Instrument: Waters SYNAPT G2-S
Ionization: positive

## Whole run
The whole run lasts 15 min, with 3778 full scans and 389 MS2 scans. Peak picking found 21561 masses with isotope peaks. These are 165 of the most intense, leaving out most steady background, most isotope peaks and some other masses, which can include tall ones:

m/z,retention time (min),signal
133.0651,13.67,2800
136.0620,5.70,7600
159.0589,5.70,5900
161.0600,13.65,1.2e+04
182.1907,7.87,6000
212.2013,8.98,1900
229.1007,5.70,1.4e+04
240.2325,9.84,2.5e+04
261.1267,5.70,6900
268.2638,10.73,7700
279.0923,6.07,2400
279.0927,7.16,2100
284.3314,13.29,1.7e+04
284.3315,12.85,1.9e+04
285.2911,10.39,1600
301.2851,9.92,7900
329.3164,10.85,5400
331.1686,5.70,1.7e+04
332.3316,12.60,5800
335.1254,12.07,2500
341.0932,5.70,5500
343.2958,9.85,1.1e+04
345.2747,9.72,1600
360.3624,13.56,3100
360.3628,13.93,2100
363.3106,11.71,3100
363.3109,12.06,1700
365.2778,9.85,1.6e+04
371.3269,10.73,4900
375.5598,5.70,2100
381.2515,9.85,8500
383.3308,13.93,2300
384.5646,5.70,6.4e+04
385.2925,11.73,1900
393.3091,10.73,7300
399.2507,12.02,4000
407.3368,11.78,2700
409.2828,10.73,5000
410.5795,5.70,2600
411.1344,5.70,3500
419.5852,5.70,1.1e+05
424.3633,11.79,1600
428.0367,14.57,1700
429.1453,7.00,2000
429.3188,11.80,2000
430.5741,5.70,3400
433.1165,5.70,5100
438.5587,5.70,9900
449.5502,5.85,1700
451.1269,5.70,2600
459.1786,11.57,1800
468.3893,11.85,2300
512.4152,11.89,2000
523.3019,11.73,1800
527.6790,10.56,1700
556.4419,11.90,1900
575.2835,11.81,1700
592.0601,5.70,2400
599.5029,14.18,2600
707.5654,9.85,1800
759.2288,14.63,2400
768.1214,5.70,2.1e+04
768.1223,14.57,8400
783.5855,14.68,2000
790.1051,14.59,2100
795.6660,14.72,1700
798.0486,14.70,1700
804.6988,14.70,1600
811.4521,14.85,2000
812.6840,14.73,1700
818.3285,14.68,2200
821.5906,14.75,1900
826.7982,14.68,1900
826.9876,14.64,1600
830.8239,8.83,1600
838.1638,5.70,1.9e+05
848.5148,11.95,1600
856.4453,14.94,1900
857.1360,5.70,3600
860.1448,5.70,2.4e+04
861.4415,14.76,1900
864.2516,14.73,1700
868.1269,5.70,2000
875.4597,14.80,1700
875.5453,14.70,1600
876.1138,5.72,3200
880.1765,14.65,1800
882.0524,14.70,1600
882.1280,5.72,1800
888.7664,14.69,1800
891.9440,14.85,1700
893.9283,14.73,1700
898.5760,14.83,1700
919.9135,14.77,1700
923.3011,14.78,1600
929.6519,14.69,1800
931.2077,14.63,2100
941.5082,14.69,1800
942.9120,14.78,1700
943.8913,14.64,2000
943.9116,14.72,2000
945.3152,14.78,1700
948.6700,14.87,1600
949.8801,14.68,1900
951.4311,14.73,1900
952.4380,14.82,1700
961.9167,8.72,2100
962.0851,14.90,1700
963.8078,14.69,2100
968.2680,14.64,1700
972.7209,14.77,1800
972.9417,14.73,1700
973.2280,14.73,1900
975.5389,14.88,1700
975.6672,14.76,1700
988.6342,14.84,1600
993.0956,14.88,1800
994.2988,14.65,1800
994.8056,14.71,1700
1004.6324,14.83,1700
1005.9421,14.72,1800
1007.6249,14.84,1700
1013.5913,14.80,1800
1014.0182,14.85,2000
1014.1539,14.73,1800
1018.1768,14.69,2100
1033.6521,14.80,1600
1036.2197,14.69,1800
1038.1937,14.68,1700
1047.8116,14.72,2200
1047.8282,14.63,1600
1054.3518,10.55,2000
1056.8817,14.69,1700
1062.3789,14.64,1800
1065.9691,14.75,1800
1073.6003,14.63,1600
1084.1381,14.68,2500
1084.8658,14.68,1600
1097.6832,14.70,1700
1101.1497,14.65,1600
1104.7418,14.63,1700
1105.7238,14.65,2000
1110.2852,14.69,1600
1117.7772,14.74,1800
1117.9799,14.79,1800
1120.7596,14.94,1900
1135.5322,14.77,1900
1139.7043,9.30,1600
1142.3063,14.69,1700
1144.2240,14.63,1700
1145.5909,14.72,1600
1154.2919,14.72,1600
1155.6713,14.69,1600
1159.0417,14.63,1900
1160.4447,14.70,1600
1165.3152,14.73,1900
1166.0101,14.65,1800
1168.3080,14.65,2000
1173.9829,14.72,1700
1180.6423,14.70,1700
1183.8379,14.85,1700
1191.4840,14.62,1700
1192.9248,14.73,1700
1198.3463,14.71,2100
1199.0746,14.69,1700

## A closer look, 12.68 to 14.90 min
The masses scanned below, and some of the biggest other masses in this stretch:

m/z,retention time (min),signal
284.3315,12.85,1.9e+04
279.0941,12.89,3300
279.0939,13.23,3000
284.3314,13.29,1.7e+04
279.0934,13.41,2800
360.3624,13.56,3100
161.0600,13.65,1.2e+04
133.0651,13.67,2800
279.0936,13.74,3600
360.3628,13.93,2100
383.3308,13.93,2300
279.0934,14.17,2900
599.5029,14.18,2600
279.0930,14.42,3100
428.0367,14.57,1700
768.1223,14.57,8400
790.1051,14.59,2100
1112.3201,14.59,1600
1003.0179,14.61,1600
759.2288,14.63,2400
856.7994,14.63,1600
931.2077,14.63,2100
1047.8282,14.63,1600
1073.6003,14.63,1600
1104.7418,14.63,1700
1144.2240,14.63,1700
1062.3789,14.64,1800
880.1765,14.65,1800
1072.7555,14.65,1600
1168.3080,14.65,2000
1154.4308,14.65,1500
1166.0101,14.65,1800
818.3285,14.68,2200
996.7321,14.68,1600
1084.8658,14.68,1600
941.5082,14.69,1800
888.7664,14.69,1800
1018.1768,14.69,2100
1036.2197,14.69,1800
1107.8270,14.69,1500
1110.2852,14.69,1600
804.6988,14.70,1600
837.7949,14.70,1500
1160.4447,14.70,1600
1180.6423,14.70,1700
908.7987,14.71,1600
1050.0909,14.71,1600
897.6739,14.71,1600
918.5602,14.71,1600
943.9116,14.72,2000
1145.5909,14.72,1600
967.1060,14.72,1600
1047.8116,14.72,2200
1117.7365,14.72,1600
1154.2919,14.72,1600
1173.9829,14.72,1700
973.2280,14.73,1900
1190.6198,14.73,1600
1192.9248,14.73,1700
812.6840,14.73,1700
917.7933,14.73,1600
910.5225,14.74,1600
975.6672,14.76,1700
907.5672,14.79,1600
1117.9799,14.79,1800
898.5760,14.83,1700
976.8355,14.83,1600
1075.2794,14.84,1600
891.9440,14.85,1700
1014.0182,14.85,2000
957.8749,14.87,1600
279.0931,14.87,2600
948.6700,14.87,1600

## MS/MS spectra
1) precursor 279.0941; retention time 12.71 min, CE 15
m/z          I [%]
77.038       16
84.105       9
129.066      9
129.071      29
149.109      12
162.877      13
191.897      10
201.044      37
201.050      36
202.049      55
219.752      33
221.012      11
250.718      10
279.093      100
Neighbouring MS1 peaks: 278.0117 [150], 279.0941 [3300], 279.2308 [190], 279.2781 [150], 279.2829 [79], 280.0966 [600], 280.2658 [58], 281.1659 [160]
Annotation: Ion formula C18H16OP+; adduct and structure open. This scan alone may not settle the call.

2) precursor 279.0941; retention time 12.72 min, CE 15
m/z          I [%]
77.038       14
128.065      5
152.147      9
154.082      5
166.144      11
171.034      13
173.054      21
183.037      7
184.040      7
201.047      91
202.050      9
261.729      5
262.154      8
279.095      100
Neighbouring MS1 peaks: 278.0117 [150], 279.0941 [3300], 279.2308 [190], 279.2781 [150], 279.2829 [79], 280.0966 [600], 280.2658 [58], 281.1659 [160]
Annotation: [M+H]+ of C18H15OP, probably Triphenylphosphine oxide, O=P(c1ccccc1)(c1ccccc1)c1ccccc1. Confidence 0.84. Class: Benzene and substituted derivatives.
Possible structures for C18H15OP [M+H]+ (probability):
Triphenylphosphine oxide, O=P(c1ccccc1)(c1ccccc1)c1ccccc1 (84%)
not listed (16%)
Peak assignments:
201.047 = C12H10OP+ loss of C6H6
279.095 = C18H16OP+ (precursor)

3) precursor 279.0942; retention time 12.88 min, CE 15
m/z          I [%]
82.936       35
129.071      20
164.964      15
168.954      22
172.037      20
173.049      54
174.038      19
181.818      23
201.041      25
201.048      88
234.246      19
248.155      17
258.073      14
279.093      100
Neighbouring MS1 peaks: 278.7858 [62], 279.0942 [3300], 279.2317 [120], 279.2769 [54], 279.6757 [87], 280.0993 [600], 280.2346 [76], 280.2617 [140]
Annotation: Ion formula C18H16OP+; adduct and structure open. This scan alone may not settle the call. Some main peaks are unassigned, so the spectrum may be mixed.

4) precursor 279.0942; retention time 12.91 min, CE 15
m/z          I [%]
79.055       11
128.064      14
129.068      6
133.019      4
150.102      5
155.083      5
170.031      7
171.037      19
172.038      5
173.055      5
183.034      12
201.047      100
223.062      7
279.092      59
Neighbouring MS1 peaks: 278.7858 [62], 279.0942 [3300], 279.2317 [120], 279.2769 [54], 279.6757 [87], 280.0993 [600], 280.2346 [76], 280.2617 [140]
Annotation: Tentatively Triphenylphosphine oxide, O=P(c1ccccc1)(c1ccccc1)c1ccccc1 (C18H15OP, [M+H]+). This scan alone may not settle the call. Confidence 0.58.
Possible structures for C18H15OP [M+H]+ (probability):
Triphenylphosphine oxide, O=P(c1ccccc1)(c1ccccc1)c1ccccc1 (58%)
not listed (42%)
Peak assignments:
201.047 = C12H10OP+ loss of C6H6
279.092 = C18H16OP+ (precursor)

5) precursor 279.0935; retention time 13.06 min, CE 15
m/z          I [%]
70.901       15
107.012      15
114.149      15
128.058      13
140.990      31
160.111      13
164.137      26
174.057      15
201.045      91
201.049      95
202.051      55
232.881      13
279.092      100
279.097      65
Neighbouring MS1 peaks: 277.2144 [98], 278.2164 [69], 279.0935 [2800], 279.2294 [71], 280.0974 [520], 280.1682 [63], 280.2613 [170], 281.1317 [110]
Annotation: Ion formula probably C18H16OP+.

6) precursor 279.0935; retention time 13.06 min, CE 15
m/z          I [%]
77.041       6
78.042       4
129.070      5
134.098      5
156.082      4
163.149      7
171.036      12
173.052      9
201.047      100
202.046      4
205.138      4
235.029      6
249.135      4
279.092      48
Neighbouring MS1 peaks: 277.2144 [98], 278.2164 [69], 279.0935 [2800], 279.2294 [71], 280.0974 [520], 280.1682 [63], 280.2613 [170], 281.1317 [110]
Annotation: Tentatively Triphenylphosphine oxide, O=P(c1ccccc1)(c1ccccc1)c1ccccc1 (C18H15OP, [M+H]+). This scan alone may not settle the call. Confidence 0.57.
Possible structures for C18H15OP [M+H]+ (probability):
Triphenylphosphine oxide, O=P(c1ccccc1)(c1ccccc1)c1ccccc1 (57%)
2-diphenylphosphanylphenol, Oc1ccccc1P(c1ccccc1)c1ccccc1 (5%)
not listed (38%)
Peak assignments:
201.047 = C12H10OP+ loss of C6H6
235.029 = C15H8OP+ loss of C3H8
279.092 = C18H16OP+ (precursor)

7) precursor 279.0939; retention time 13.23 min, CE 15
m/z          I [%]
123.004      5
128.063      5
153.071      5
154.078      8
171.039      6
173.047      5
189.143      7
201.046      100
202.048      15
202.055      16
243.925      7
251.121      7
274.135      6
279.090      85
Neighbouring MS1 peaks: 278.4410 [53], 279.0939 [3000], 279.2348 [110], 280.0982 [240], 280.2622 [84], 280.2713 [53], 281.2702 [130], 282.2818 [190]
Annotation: Tentatively Triphenylphosphine oxide, O=P(c1ccccc1)(c1ccccc1)c1ccccc1 (C18H15OP, [M+H]+). Confidence 0.61. Class: Benzene and substituted derivatives.
Possible structures for C18H15OP [M+H]+ (probability):
Triphenylphosphine oxide, O=P(c1ccccc1)(c1ccccc1)c1ccccc1 (61%)
not listed (39%)
Peak assignments:
201.046 = C12H10OP+ loss of C6H6
279.090 = C18H16OP+ (precursor)

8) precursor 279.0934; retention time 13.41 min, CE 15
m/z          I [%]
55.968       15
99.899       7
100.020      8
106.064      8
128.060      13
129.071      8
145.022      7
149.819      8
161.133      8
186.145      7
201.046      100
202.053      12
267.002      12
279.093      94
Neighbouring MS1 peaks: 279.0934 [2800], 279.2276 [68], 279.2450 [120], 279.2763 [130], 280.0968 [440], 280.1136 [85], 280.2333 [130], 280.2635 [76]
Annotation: Tentatively Triphenylphosphine oxide, O=P(c1ccccc1)(c1ccccc1)c1ccccc1 (C18H15OP, [M+H]+). Confidence 0.61. Class: Benzene and substituted derivatives.
Possible structures for C18H15OP [M+H]+ (probability):
Triphenylphosphine oxide, O=P(c1ccccc1)(c1ccccc1)c1ccccc1 (61%)
not listed (39%)
Peak assignments:
201.046 = C12H10OP+ loss of C6H6
279.093 = C18H16OP+ (precursor)

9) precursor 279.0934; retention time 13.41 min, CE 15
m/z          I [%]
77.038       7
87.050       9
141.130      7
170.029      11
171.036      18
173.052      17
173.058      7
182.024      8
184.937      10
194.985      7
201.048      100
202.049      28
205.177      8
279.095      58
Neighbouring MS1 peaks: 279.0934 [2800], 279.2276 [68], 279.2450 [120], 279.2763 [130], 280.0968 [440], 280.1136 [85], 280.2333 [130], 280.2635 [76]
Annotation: Tentatively Triphenylphosphine oxide, O=P(c1ccccc1)(c1ccccc1)c1ccccc1 (C18H15OP, [M+H]+).

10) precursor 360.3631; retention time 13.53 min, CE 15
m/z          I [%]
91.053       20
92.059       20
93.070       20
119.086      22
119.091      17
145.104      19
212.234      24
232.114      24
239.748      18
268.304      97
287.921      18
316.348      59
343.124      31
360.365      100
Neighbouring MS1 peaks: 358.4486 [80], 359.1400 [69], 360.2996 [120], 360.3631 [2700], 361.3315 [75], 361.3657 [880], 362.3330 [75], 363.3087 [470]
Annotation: Ion formula probably C25H46N+. Some main peaks are unassigned, so the spectrum may be mixed.

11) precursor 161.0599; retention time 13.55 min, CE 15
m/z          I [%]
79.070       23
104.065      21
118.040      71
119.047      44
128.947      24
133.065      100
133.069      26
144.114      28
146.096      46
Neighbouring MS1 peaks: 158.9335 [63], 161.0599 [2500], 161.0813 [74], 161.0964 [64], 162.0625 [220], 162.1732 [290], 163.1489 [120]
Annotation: Ion formula probably C10H9O2+. Confidence 0.73.
Possible structures (probability):
4-methoxybicyclo[4.2.0]octa-1,3,5,7-tetraene-3-carbaldehyde, COc1cc2c(cc1C=O)C=C2 as [M+H]+ (12%)
9,10-dioxatricyclo[6.2.2.02,7]dodeca-2,4,6,11-tetraene, C1=CC2OOC1c1ccccc12 as [M+H]+ (5%)
4-Methoxycinnamic acid, COc1ccc(C=CC(=O)O)cc1 as [M+H-H2O]+ (4%)
not listed (79%)
Peak assignments:
119.047 = C8H7O+ loss of C2H2O
133.065 = C9H9O+ loss of CO

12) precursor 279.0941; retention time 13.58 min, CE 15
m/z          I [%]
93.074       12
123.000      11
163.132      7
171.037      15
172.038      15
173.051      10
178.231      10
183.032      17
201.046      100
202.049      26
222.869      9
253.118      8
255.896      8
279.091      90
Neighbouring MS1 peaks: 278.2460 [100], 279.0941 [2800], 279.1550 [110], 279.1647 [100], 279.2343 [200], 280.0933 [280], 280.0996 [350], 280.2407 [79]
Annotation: C18H15OP, seen as [M+H]+; assigned to Triphenylphosphine oxide, O=P(c1ccccc1)(c1ccccc1)c1ccccc1. Confidence 1.00. Class: Benzene and substituted derivatives.
Possible structures for C18H15OP [M+H]+ (probability):
Triphenylphosphine oxide, O=P(c1ccccc1)(c1ccccc1)c1ccccc1 (100%)
not listed (0%)
Peak assignments:
123.000 = C6H4OP+
201.046 = C12H10OP+ loss of C6H6
279.091 = C18H16OP+ (precursor)

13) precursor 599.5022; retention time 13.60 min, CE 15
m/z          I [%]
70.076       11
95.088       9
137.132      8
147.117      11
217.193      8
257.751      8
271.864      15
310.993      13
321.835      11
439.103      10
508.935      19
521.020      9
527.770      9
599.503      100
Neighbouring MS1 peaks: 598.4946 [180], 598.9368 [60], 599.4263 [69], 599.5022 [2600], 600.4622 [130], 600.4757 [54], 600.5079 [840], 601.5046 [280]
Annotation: Ion formula probably C37H68NaO4+. Another ion of the same compound would help confirm this.

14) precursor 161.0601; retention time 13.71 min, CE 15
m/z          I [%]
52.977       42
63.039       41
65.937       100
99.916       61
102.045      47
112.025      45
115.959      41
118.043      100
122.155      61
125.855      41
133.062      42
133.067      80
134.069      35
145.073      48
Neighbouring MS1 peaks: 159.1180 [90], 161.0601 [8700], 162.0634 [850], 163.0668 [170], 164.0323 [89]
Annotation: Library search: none. Formula: undetermined.

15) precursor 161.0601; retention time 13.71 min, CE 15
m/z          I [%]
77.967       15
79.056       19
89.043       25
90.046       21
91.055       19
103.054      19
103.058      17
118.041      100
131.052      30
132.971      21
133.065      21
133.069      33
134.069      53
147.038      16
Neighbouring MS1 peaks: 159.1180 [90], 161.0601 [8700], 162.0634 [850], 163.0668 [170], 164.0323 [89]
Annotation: Ion formula probably C10H9O2+.

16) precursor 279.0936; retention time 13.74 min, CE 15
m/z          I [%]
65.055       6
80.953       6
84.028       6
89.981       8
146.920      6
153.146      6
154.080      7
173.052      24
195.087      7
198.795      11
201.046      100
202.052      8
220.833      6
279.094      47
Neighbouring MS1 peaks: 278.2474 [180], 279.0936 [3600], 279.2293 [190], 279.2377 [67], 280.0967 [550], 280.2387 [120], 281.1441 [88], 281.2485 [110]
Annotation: Tentatively Triphenylphosphine oxide, O=P(c1ccccc1)(c1ccccc1)c1ccccc1 (C18H15OP, [M+H]+). Confidence 0.61.
Possible structures for C18H15OP [M+H]+ (probability):
Triphenylphosphine oxide, O=P(c1ccccc1)(c1ccccc1)c1ccccc1 (61%)
not listed (39%)
Peak assignments:
201.046 = C12H10OP+ loss of C6H6
279.094 = C18H16OP+ (precursor)

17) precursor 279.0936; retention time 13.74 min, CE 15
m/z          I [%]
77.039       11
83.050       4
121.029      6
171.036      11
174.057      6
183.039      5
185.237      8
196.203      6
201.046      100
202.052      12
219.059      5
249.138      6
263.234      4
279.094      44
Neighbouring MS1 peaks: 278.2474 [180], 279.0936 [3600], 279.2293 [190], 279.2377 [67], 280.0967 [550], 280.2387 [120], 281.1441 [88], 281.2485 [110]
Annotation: Tentatively Triphenylphosphine oxide, O=P(c1ccccc1)(c1ccccc1)c1ccccc1 (C18H15OP, [M+H]+). Confidence 0.67. Class: Benzene and substituted derivatives.
Possible structures for C18H15OP [M+H]+ (probability):
Triphenylphosphine oxide, O=P(c1ccccc1)(c1ccccc1)c1ccccc1 (67%)
not listed (33%)
Peak assignments:
201.046 = C12H10OP+ loss of C6H6
279.094 = C18H16OP+ (precursor)

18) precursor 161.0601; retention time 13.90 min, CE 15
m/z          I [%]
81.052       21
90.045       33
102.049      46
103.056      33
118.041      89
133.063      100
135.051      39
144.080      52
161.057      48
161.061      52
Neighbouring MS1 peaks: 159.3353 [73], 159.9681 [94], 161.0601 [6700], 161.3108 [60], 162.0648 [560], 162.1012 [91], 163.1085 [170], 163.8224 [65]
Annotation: [M+H-H2O]+ of C10H10O3, probably 4-Methoxycinnamic acid, COc1ccc(C=CC(=O)O)cc1. This scan alone may not settle the call. Confidence 0.75.
Possible structures for C10H10O3 [M+H-H2O]+ (probability):
4-Methoxycinnamic acid, COc1ccc(C=CC(=O)O)cc1 (75%)
3-Methoxycinnamic acid, COc1cccc(C=CC(=O)O)c1 (3%)
not listed (22%)
Peak assignments:
133.063 = C9H9O+ loss of CO

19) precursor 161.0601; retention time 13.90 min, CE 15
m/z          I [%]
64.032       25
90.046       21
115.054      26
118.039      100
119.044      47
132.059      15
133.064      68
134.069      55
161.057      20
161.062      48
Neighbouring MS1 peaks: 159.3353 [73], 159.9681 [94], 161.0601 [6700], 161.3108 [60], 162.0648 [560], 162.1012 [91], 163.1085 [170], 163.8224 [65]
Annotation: Ion formula C10H9O2+; adduct and structure open. Confidence 0.95.
Possible structures for C10H8O2 [M+H]+ (probability):
4-methoxyinden-1-one, COc1cccc2c1C=CC2=O (11%)
Viburtinal, Cc1cocc2c(C=O)ccc1-2 (5%)
not listed (84%)
Peak assignments:
115.054 = C9H7+ loss of CH2O2
133.064 = C9H9O+ loss of CO

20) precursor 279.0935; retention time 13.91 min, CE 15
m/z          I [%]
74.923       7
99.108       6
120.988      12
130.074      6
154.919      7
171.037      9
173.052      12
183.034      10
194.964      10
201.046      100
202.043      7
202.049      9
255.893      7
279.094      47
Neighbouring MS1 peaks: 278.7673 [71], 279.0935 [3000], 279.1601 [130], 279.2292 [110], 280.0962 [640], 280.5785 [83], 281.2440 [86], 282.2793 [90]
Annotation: Tentatively Triphenylphosphine oxide, O=P(c1ccccc1)(c1ccccc1)c1ccccc1 (C18H15OP, [M+H]+). Confidence 0.61. Class: Benzene and substituted derivatives.
Possible structures for C18H15OP [M+H]+ (probability):
Triphenylphosphine oxide, O=P(c1ccccc1)(c1ccccc1)c1ccccc1 (61%)
not listed (39%)
Peak assignments:
201.046 = C12H10OP+ loss of C6H6
279.094 = C18H16OP+ (precursor)

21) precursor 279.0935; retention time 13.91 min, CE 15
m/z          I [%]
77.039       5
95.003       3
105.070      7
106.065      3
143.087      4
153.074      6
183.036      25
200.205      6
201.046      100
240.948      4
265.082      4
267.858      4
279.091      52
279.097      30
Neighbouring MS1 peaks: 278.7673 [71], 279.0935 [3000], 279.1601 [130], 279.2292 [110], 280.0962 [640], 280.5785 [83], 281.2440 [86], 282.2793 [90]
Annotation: Tentatively Triphenylphosphine oxide, O=P(c1ccccc1)(c1ccccc1)c1ccccc1 (C18H15OP, [M+H]+). Confidence 0.61.
Possible structures for C18H15OP [M+H]+ (probability):
Triphenylphosphine oxide, O=P(c1ccccc1)(c1ccccc1)c1ccccc1 (61%)
not listed (39%)
Peak assignments:
201.046 = C12H10OP+ loss of C6H6
279.091 = C18H16OP+ (precursor)

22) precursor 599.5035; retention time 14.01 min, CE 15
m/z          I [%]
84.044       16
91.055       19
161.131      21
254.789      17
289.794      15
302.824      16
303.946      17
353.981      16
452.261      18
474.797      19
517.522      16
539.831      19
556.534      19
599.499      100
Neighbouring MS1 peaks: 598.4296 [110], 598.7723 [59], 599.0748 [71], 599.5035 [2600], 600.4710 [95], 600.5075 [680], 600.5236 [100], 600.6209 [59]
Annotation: Ion formula probably C37H68NaO4+. Another ion of the same compound would help confirm this. Some main peaks are unassigned, so the spectrum may be mixed.

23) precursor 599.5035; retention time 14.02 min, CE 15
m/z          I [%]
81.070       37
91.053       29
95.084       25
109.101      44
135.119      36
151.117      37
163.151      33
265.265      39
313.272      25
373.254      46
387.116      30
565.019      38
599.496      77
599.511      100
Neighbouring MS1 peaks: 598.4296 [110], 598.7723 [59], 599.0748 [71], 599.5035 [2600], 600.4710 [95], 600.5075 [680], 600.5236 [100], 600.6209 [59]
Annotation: Ion formula probably C37H68NaO4+. Another ion of the same compound would help confirm this. Some main peaks are unassigned, so the spectrum may be mixed.

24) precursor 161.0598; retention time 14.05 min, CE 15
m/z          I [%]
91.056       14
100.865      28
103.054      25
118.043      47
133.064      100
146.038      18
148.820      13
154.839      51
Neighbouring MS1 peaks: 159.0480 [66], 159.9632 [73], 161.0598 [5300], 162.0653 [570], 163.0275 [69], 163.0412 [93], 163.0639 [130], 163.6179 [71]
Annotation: C10H9O2+; most likely C10H8O2 as [M+H]+. No structure assigned.

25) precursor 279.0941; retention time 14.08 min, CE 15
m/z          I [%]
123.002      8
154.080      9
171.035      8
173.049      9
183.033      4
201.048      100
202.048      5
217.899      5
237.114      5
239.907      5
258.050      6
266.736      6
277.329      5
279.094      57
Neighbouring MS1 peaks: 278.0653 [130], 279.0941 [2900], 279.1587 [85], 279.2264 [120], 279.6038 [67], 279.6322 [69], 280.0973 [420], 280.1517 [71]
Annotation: C18H16OP+; most likely C18H15OP as [M+H]+. No structure assigned. Confidence 0.93. Class: Benzene and substituted derivatives. This scan alone may not settle the call.
Possible structures for C18H15OP [M+H]+ (probability):
Triphenylphosphine oxide, O=P(c1ccccc1)(c1ccccc1)c1ccccc1 (10%)
not listed (90%)
Peak assignments:
201.048 = C12H10OP+ loss of C6H6
279.094 = C18H16OP+ (precursor)

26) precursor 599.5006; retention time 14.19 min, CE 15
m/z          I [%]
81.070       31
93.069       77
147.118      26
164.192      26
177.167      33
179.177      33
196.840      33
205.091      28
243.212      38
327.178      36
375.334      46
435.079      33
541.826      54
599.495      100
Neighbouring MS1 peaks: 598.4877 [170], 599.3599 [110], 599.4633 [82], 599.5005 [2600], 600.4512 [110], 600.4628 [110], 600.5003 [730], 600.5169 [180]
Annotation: Ion formula C37H68NaO4+; adduct and structure open. Another ion of the same compound would help confirm this.

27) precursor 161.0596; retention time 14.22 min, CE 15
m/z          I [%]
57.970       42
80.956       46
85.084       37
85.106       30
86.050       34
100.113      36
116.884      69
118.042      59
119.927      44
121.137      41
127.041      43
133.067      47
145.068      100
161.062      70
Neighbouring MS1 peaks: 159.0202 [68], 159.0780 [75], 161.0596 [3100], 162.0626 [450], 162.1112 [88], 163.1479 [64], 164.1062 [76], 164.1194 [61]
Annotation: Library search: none. Formula: undetermined.

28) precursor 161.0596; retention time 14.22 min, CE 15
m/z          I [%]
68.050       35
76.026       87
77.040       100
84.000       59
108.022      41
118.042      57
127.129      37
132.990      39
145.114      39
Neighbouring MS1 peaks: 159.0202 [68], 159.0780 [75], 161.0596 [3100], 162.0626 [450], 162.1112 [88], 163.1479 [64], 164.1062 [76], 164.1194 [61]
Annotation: Ion formula C10H9O2+; adduct and structure open. This scan alone may not settle the call. Some main peaks are unassigned, so the spectrum may be mixed.

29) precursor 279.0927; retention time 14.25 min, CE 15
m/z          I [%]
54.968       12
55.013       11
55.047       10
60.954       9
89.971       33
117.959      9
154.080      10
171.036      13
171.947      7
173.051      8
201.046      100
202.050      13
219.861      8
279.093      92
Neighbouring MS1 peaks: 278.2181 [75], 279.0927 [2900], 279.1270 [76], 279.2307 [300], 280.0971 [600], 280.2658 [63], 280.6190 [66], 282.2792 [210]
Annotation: Tentatively Triphenylphosphine oxide, O=P(c1ccccc1)(c1ccccc1)c1ccccc1 (C18H15OP, [M+H]+). Confidence 0.61.
Possible structures for C18H15OP [M+H]+ (probability):
Triphenylphosphine oxide, O=P(c1ccccc1)(c1ccccc1)c1ccccc1 (61%)
not listed (39%)
Peak assignments:
201.046 = C12H10OP+ loss of C6H6
279.093 = C18H16OP+ (precursor)

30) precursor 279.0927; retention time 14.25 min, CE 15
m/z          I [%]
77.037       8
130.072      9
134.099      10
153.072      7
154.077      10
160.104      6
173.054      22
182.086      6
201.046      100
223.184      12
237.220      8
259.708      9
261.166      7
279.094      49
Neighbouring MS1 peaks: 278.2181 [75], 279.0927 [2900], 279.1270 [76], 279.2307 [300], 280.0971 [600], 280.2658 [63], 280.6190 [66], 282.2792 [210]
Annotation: Tentatively Triphenylphosphine oxide, O=P(c1ccccc1)(c1ccccc1)c1ccccc1 (C18H15OP, [M+H]+). Confidence 0.61. Class: Benzene and substituted derivatives.
Possible structures for C18H15OP [M+H]+ (probability):
Triphenylphosphine oxide, O=P(c1ccccc1)(c1ccccc1)c1ccccc1 (61%)
not listed (39%)
Peak assignments:
201.046 = C12H10OP+ loss of C6H6
279.094 = C18H16OP+ (precursor)

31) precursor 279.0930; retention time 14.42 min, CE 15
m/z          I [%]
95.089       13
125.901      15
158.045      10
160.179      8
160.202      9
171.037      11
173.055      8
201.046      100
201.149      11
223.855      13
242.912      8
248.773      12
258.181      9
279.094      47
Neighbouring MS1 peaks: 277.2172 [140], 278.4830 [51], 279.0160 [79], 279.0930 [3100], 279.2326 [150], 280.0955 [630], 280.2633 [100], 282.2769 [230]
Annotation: Tentatively Triphenylphosphine oxide, O=P(c1ccccc1)(c1ccccc1)c1ccccc1 (C18H15OP, [M+H]+). Confidence 0.61. Class: Benzene and substituted derivatives.
Possible structures for C18H15OP [M+H]+ (probability):
Triphenylphosphine oxide, O=P(c1ccccc1)(c1ccccc1)c1ccccc1 (61%)
2-diphenylphosphanylphenol, Oc1ccccc1P(c1ccccc1)c1ccccc1 (4%)
not listed (35%)
Peak assignments:
201.046 = C12H10OP+ loss of C6H6
279.094 = C18H16OP+ (precursor)

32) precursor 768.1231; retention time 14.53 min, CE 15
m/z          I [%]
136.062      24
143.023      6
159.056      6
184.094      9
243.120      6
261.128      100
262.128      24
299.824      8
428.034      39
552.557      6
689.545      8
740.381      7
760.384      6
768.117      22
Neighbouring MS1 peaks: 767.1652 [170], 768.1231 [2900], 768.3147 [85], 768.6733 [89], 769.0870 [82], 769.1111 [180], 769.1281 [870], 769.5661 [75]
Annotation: Coenzyme a, CC(C)(COP(=O)(O)OP(=O)(O)OCC1OC(n2cnc3c(N)ncnc32)C(O)C1OP(=O)(O)O)C(O)C(=O)NCCC(=O)NCCS or a close isomer (C21H36N7O16P3S, [M+H]+). Confidence 0.91. Class: Purine nucleotides.
Possible structures for C21H36N7O16P3S [M+H]+ (probability):
Coenzyme a, CC(C)(COP(=O)(O)OP(=O)(O)OCC1OC(n2cnc3c(N)ncnc32)C(O)C1OP(=O)(O)O)C(O)C(=O)NCCC(=O)NCCS (44%)
not listed (56%)

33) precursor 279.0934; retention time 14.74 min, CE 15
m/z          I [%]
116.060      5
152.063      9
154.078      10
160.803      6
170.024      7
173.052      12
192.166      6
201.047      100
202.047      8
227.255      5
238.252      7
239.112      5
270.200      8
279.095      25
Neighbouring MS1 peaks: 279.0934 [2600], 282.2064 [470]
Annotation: C18H15OP, seen as [M+H]+; assigned to Triphenylphosphine oxide, O=P(c1ccccc1)(c1ccccc1)c1ccccc1. Confidence 0.95.
Possible structures for C18H15OP [M+H]+ (probability):
Triphenylphosphine oxide, O=P(c1ccccc1)(c1ccccc1)c1ccccc1 (95%)
not listed (5%)
Peak assignments:
201.047 = C12H10OP+ loss of C6H6
279.095 = C18H16OP+ (precursor)

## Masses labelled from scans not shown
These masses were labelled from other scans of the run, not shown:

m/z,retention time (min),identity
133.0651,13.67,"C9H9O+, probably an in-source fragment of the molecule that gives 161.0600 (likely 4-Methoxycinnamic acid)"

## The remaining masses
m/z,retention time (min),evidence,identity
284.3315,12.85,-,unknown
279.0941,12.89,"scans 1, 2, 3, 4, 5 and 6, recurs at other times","likely Triphenylphosphine oxide, C18H15OP [M+H]+, usually a lab contaminant (perhaps background, or a peak's tail)"
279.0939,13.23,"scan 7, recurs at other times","tentatively Triphenylphosphine oxide, C18H15OP [M+H]+, usually a lab contaminant (perhaps background, or a peak's tail)"
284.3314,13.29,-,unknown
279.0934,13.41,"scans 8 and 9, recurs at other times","tentatively Triphenylphosphine oxide, C18H15OP [M+H]+, usually a lab contaminant (perhaps background, or a peak's tail)"
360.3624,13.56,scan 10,tentatively C25H46N+ (the spectrum may be mixed)
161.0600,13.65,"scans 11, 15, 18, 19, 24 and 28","likely 4-Methoxycinnamic acid, C10H10O3 [M+H-H2O]+"
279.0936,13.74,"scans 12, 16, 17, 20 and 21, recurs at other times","Triphenylphosphine oxide, C18H15OP [M+H]+, usually a lab contaminant (perhaps background, or a peak's tail)"
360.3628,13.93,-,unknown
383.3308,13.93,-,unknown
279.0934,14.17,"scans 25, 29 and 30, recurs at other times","tentatively Triphenylphosphine oxide, C18H15OP [M+H]+, usually a lab contaminant (perhaps background, or a peak's tail)"
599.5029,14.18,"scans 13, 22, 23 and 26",tentatively C37H68NaO4+
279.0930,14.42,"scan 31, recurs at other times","tentatively Triphenylphosphine oxide, C18H15OP [M+H]+, usually a lab contaminant (perhaps background, or a peak's tail)"
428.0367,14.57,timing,probably an in-source fragment of the molecule that gives 768.1223 (Coenzyme a or an isomer)
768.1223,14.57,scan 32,"Coenzyme a or an isomer, C21H36N7O16P3S [M+H]+"
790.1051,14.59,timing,probably [M+Na]+ of the molecule that gives 768.1223 (Coenzyme a or an isomer)
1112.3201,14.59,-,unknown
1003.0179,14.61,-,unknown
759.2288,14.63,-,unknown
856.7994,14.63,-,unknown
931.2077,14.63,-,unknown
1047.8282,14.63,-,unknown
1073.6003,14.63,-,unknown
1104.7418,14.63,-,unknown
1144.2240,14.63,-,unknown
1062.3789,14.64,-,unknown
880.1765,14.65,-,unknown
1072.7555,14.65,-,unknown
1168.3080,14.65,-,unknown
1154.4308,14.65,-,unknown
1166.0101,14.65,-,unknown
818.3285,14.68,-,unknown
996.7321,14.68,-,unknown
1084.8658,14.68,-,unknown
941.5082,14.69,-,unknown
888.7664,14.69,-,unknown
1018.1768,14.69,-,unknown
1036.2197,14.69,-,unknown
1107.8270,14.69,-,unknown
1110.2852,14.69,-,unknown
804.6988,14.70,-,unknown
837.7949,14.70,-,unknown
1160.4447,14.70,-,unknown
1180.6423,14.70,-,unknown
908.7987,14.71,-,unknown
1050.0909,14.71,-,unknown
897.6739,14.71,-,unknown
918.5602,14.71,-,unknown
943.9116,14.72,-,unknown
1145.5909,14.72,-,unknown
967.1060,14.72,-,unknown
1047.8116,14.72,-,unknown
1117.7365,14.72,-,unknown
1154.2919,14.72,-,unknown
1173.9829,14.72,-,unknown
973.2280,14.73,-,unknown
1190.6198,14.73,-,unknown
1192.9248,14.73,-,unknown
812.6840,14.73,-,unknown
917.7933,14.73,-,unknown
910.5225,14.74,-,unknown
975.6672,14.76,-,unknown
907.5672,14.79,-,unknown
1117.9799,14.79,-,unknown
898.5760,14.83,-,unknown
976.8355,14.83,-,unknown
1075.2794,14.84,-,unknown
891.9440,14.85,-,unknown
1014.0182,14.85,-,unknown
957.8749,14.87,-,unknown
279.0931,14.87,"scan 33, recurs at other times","Triphenylphosphine oxide, C18H15OP [M+H]+, usually a lab contaminant (perhaps background, or a peak's tail)"
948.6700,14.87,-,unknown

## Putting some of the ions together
- At 13.65 min, 2 masses probably come from one molecule, likely 4-Methoxycinnamic acid (C10H10O3): 161.0600 [M+H-H2O]+ and 133.0651 fragment.
- At 14.57 min, 3 masses probably come from one molecule, Coenzyme a or an isomer (C21H36N7O16P3S): 768.1223 [M+H]+, 790.1051 [M+Na]+ and 428.0367 fragment.